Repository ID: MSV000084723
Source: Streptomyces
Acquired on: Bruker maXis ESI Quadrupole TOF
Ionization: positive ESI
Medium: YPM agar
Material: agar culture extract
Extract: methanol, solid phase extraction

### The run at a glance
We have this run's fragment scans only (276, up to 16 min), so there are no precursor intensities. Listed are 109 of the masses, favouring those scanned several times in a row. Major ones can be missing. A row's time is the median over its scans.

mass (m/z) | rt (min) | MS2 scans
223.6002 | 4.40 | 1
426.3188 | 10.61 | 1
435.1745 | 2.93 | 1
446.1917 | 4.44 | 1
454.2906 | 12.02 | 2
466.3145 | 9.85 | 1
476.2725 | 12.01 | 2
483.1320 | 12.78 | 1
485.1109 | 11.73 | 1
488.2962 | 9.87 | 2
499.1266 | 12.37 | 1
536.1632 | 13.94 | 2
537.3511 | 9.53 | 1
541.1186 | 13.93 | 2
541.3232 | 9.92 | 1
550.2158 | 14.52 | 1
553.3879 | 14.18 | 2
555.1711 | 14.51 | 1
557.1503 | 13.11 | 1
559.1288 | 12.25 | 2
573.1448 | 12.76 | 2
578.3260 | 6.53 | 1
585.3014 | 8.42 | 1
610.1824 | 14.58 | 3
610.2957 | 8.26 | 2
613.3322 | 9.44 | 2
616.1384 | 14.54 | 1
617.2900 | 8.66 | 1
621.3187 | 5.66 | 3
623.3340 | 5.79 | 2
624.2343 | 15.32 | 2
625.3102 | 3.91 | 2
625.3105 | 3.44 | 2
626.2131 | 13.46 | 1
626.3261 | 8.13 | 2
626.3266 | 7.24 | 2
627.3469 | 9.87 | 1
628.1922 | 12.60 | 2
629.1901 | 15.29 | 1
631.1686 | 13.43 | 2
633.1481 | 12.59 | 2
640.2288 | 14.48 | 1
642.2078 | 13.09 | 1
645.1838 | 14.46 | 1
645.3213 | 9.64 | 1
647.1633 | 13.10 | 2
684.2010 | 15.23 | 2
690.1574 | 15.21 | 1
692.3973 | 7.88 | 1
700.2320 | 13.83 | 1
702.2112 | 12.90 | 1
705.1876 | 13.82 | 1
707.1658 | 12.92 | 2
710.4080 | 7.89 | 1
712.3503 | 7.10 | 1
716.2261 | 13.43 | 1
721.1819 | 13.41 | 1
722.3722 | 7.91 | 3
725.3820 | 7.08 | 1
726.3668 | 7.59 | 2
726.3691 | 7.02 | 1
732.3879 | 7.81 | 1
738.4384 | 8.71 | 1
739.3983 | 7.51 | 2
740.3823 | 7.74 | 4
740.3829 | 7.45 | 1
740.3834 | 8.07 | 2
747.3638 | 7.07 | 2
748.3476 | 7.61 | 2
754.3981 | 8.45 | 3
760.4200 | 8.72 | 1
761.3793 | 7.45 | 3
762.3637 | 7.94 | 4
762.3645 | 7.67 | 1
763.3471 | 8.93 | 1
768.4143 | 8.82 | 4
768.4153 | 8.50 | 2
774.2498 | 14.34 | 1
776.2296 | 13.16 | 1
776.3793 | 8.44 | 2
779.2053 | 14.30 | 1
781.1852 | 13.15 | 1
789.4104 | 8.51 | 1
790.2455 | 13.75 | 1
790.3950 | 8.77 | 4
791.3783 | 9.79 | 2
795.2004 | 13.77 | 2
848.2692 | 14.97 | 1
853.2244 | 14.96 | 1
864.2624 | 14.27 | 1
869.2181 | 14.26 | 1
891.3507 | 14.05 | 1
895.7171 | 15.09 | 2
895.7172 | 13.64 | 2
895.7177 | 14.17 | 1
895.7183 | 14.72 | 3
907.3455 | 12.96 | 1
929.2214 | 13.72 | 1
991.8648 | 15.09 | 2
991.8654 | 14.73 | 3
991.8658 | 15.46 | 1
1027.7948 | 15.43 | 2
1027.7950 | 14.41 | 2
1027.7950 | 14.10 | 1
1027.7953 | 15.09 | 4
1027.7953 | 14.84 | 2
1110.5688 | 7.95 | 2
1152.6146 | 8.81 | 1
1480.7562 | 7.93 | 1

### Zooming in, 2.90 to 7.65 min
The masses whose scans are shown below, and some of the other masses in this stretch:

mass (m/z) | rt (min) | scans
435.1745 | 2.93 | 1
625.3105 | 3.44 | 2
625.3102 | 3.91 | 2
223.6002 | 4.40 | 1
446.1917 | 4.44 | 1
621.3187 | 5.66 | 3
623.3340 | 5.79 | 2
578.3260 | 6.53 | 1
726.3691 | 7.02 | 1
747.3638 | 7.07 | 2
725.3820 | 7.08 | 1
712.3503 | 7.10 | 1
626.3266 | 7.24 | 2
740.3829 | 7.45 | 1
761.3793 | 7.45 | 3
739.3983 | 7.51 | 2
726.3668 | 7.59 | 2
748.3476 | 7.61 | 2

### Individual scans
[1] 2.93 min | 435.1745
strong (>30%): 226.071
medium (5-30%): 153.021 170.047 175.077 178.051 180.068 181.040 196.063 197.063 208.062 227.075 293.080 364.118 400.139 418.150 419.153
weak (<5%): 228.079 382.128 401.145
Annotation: Candidate ion formulas, none certain: C21H27N2O8+, score 0.66. If C21H27N2O8+: assigned product ions: 418.150 C21H24NO8+, 400.139 C21H22NO7+, 364.118 C21H18NO5+, 226.071 C10H12NO5+, 208.062 C10H10NO4+, 196.063 C9H10NO4+, 180.068 C9H10NO3+, 178.051 C9H8NO3+, 175.077 C11H11O2+, 170.047 C7H8NO4+. Losses from the precursor: NH3 to 418.150, H2O + NH3 to 400.139.

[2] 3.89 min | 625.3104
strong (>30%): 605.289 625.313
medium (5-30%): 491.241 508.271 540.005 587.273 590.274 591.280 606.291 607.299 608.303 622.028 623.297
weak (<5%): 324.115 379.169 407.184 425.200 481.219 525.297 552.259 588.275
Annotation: Candidate ion formulas, none certain: C35H43F2N2O6+, score 0.65; C34H45N2O9+, score 0.32. The first would be C35H42F2N2O6 as [M+H]+. If C35H43F2N2O6+: assigned product ions: 607.299 C35H41F2N2O5+, 590.274 C35H38F2NO5+, 552.259 C32H36F2NO5+. Losses from the precursor: H2O + NH3 to 590.274.

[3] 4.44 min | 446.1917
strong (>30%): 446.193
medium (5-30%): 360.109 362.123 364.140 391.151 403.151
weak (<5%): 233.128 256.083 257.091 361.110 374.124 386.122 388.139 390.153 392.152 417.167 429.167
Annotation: Candidate ion formulas, none certain: C22H28N3O7+, score 0.64; C19H32N3O7S+, score 0.18. If C22H28N3O7+: fragment formulas: 429.167 C22H25N2O7+, 417.167 C21H25N2O7+, 403.151 C20H23N2O7+, 391.151 C19H23N2O7+, 390.153 C20H24NO7+, 388.139 C20H22NO7+, 386.122 C20H20NO7+, 374.124 C19H20NO7+, 364.140 C18H22NO7+, 362.123 C18H20NO7+, 360.109 C18H18NO7+, 257.091 C14H13N2O3+, 256.083 C11H14NO6+, 233.128 C13H17N2O2+. Losses from the precursor: NH3 to 429.167.

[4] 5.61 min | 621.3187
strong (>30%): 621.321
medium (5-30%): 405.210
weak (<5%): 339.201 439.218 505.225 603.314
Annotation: Likely formula C27H46N6O9 ([M+Na]+, ion C27H46N6NaO9+). A better scan would help confirm this.
Fragment ions:
505.225: C22H34N4NaO8+
603.314: C27H44N6NaO8+ (loss of H2O)
621.321: C27H46N6NaO9+ (precursor)
Ranked candidates for C27H46N6O9 [M+Na]+:
O=C1C=CC(=O)N(O)CCCCCNC(=O)CCC(=O)N(O)CCCCCNC(=O)CCC(=O)N(O)CCCCCN1 (in silico) (11%)
something else (89%)

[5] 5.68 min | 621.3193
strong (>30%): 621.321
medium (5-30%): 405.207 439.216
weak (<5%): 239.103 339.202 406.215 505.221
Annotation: Likely formula C27H46N6O9 ([M+Na]+, ion C27H46N6NaO9+). Likely class: Macrolactams. A better scan would help confirm this.
Ranked candidates for C27H46N6O9 [M+Na]+:
O=C1C=CC(=O)N(O)CCCCCNC(=O)CCC(=O)N(O)CCCCCNC(=O)CCC(=O)N(O)CCCCCN1 (in silico) (13%)
something else (87%)

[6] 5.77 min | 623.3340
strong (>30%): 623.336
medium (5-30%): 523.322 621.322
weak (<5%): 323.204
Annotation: Likely formula C27H48N6O9 ([M+Na]+, ion C27H48N6NaO9+).

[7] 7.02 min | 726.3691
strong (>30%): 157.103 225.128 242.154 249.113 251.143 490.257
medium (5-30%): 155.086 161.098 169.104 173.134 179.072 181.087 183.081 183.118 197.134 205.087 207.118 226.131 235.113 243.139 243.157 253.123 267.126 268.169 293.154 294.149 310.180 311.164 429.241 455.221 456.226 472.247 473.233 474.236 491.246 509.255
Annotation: Candidate ion formulas, none certain: C36H56NO14+, score 0.12.

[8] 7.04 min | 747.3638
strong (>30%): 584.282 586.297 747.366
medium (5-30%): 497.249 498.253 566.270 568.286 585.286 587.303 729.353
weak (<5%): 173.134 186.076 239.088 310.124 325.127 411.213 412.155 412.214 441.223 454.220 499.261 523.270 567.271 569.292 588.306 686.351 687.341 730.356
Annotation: Candidate ion formulas, none certain: C39H55O14+, score 0.23.

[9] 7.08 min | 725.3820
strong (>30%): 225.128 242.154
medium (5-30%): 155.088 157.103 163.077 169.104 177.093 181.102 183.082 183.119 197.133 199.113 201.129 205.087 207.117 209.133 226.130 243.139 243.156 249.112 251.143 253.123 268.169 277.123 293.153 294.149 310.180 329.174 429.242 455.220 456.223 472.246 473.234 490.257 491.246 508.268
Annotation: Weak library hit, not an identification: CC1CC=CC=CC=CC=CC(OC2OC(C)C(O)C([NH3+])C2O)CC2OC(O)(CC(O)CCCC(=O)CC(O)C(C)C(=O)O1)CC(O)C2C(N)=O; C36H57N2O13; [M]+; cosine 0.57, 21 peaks. Candidate ion formulas, none certain: C48H53O6+, score 0.15.

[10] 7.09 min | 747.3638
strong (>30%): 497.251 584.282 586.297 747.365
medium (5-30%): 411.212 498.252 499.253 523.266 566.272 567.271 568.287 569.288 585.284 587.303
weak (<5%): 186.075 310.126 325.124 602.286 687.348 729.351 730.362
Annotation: Candidate ion formulas, none certain: C45H51N2O8+, score 0.13.

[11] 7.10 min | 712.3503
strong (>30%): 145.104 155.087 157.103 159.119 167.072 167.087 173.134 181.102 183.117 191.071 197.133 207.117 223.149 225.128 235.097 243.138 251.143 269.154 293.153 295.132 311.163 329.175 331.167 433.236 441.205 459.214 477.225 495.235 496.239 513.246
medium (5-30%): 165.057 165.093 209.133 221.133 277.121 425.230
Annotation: Candidate ion formulas, none certain: C35H54NO14+, score 0.15.

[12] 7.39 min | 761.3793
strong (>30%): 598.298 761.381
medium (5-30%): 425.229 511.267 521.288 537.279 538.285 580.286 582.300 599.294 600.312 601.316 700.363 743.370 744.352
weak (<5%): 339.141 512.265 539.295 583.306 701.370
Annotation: Losses from the precursor: NH3 to 744.352, H2O to 743.370, C2H4O2 to 701.370.

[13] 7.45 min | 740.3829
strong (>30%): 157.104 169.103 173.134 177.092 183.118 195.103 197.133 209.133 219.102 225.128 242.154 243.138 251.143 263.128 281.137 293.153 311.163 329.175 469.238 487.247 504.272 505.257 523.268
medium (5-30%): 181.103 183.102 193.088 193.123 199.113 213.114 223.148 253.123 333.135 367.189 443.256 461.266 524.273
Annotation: Candidate ion formulas, none certain: C34H62NO14S+, score 0.11.

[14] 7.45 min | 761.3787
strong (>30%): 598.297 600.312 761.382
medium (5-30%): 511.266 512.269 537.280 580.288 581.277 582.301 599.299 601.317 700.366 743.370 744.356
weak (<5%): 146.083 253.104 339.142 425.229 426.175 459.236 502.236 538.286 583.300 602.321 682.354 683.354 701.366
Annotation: [M+Na]+ of C37H58N2O13; best candidate, uncertain: CCC1C(=O)OC(C)CC=CC=CC=CC=CC(OC2OC(C)C(O)C(N)C2O)CC2OC(O)(CC(O)CCCC(=O)CC1O)CC(O)C2C(N)=O. This ion alone may not settle the call.
Fragment ions:
146.083: C6H12NO3+
580.288: C31H43NNaO8+
598.297: C31H45NNaO9+
682.354: C36H53NNaO10+ (loss of CH5NO3)
700.366: C36H55NNaO11+ (loss of CH3NO2)
743.370: C37H56N2NaO12+ (loss of H2O)
744.356: C37H55NNaO13+ (loss of NH3)
761.382: C37H58N2NaO13+ (precursor)

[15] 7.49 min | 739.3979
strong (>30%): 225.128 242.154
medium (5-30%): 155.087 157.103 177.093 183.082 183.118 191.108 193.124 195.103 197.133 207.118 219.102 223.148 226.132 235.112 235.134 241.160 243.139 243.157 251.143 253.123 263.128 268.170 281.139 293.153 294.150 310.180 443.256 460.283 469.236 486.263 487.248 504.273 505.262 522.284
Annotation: Comes out with scan 14, and together they fit one molecule, C37H58N2O13, as [M+Na]+ there and [M+H]+ here. [M+H]+ of C37H58N2O13; best candidate, uncertain: CCC1C(=O)OC(C)CC=CC=CC=CC=CC(OC2OC(C)C(O)C(N)C2O)CC2OC(O)(CC(O)CCCC(=O)CC1O)CC(O)C2C(N)=O.
Fragment ions:
155.087: C12H11+
157.103: C12H13+
177.093: C11H13O2+
183.082: C13H11O+
183.118: C14H15+
191.108: C12H15O2+
193.124: C12H17O2+
195.103: C11H15O3+
197.133: C15H17+
207.118: C16H15+
219.102: C13H15O3+
223.148: C17H19+
225.128: C16H17O+
235.112: C17H15O+
235.134: C14H19O3+
241.160: C17H21O+
242.154: C16H20NO+
243.139: C16H19O2+
251.143: C18H19O+
253.123: C17H17O2+
263.128: C15H19O4+
268.170: C18H22NO+
281.139: C15H21O5+
294.150: C19H20NO2+
310.180: C20H24NO2+
469.236: C19H37N2O11+
Ranked candidates for C37H58N2O13 [M+H]+:
CCC1C(=O)OC(C)CC=CC=CC=CC=CC(OC2OC(C)C(O)C(N)C2O)CC2OC(O)(CC(O)CCCC(=O)CC1O)CC(O)C2C(N)=O (66%)
something else (34%)

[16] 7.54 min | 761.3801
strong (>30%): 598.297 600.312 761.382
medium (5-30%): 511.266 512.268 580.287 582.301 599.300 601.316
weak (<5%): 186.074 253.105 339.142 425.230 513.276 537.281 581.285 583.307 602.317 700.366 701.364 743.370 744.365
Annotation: [M+Na]+ of C37H58N2O13; best candidate, uncertain: CCC1C(=O)OC(C)CC=CC=CC=CC=CC(OC2OC(C)C(O)C(N)C2O)CC2OC(O)(CC(O)CCCC(=O)CC1O)CC(O)C2C(N)=O. This ion alone may not settle the call.
Fragment ions:
580.287: C31H43NNaO8+
598.297: C31H45NNaO9+
743.370: C37H56N2NaO12+ (loss of H2O)
761.382: C37H58N2NaO13+ (precursor)

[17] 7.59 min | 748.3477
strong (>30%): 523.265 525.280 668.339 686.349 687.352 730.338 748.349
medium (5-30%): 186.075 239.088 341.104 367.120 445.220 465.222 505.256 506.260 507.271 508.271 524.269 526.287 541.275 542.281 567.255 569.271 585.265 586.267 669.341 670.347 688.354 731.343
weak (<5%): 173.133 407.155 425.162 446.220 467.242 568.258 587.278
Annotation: Candidate ion formulas, none certain: C45H50NO9+, score 0.35; C36H55NNaO14+, score 0.08. Losses from the precursor: H2O to 730.338.

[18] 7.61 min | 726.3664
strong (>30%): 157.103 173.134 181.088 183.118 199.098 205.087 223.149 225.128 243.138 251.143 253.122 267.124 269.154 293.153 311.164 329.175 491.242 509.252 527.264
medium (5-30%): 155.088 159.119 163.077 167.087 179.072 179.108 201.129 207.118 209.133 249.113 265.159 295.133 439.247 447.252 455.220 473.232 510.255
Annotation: Candidate ion formulas, none certain: C36H56NO14+, score 0.16.

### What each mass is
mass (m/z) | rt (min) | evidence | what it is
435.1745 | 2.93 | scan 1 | unknown
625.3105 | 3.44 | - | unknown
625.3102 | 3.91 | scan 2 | unknown
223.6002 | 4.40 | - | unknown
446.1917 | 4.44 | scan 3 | unknown
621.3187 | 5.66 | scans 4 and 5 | probably C27H46N6O9 [M+Na]+
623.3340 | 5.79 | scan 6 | probably C27H48N6O9 [M+Na]+
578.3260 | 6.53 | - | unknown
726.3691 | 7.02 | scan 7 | unknown
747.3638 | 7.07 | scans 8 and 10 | unknown
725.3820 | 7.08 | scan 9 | unknown
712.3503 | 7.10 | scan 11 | unknown
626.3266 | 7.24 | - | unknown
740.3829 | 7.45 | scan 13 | unknown
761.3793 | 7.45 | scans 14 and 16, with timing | probably [M+Na]+ of the molecule that gives 739.3983 (C37H58N2O13)
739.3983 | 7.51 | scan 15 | tentatively CCC1C(=O)OC(C)CC=CC=CC=CC=CC(OC2OC(C)C(O)C(N)C2O)CC2OC(O)(CC(O)CCCC(=O)CC1O)CC(O)C2C(N)=O, C37H58N2O13 [M+H]+
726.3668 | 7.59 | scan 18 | unknown
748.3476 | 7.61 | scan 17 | unknown

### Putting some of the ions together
- At 7.51 min, 2 masses probably come from one molecule, tentatively CCC1C(=O)OC(C)CC=CC=CC=CC=CC(OC2OC(C)C(O)C(N)C2O)CC2OC(O)(CC(O)CCCC(=O)CC1O)CC(O)C2C(N)=O (C37H58N2O13): 739.3983 [M+H]+ and 761.3793 [M+Na]+.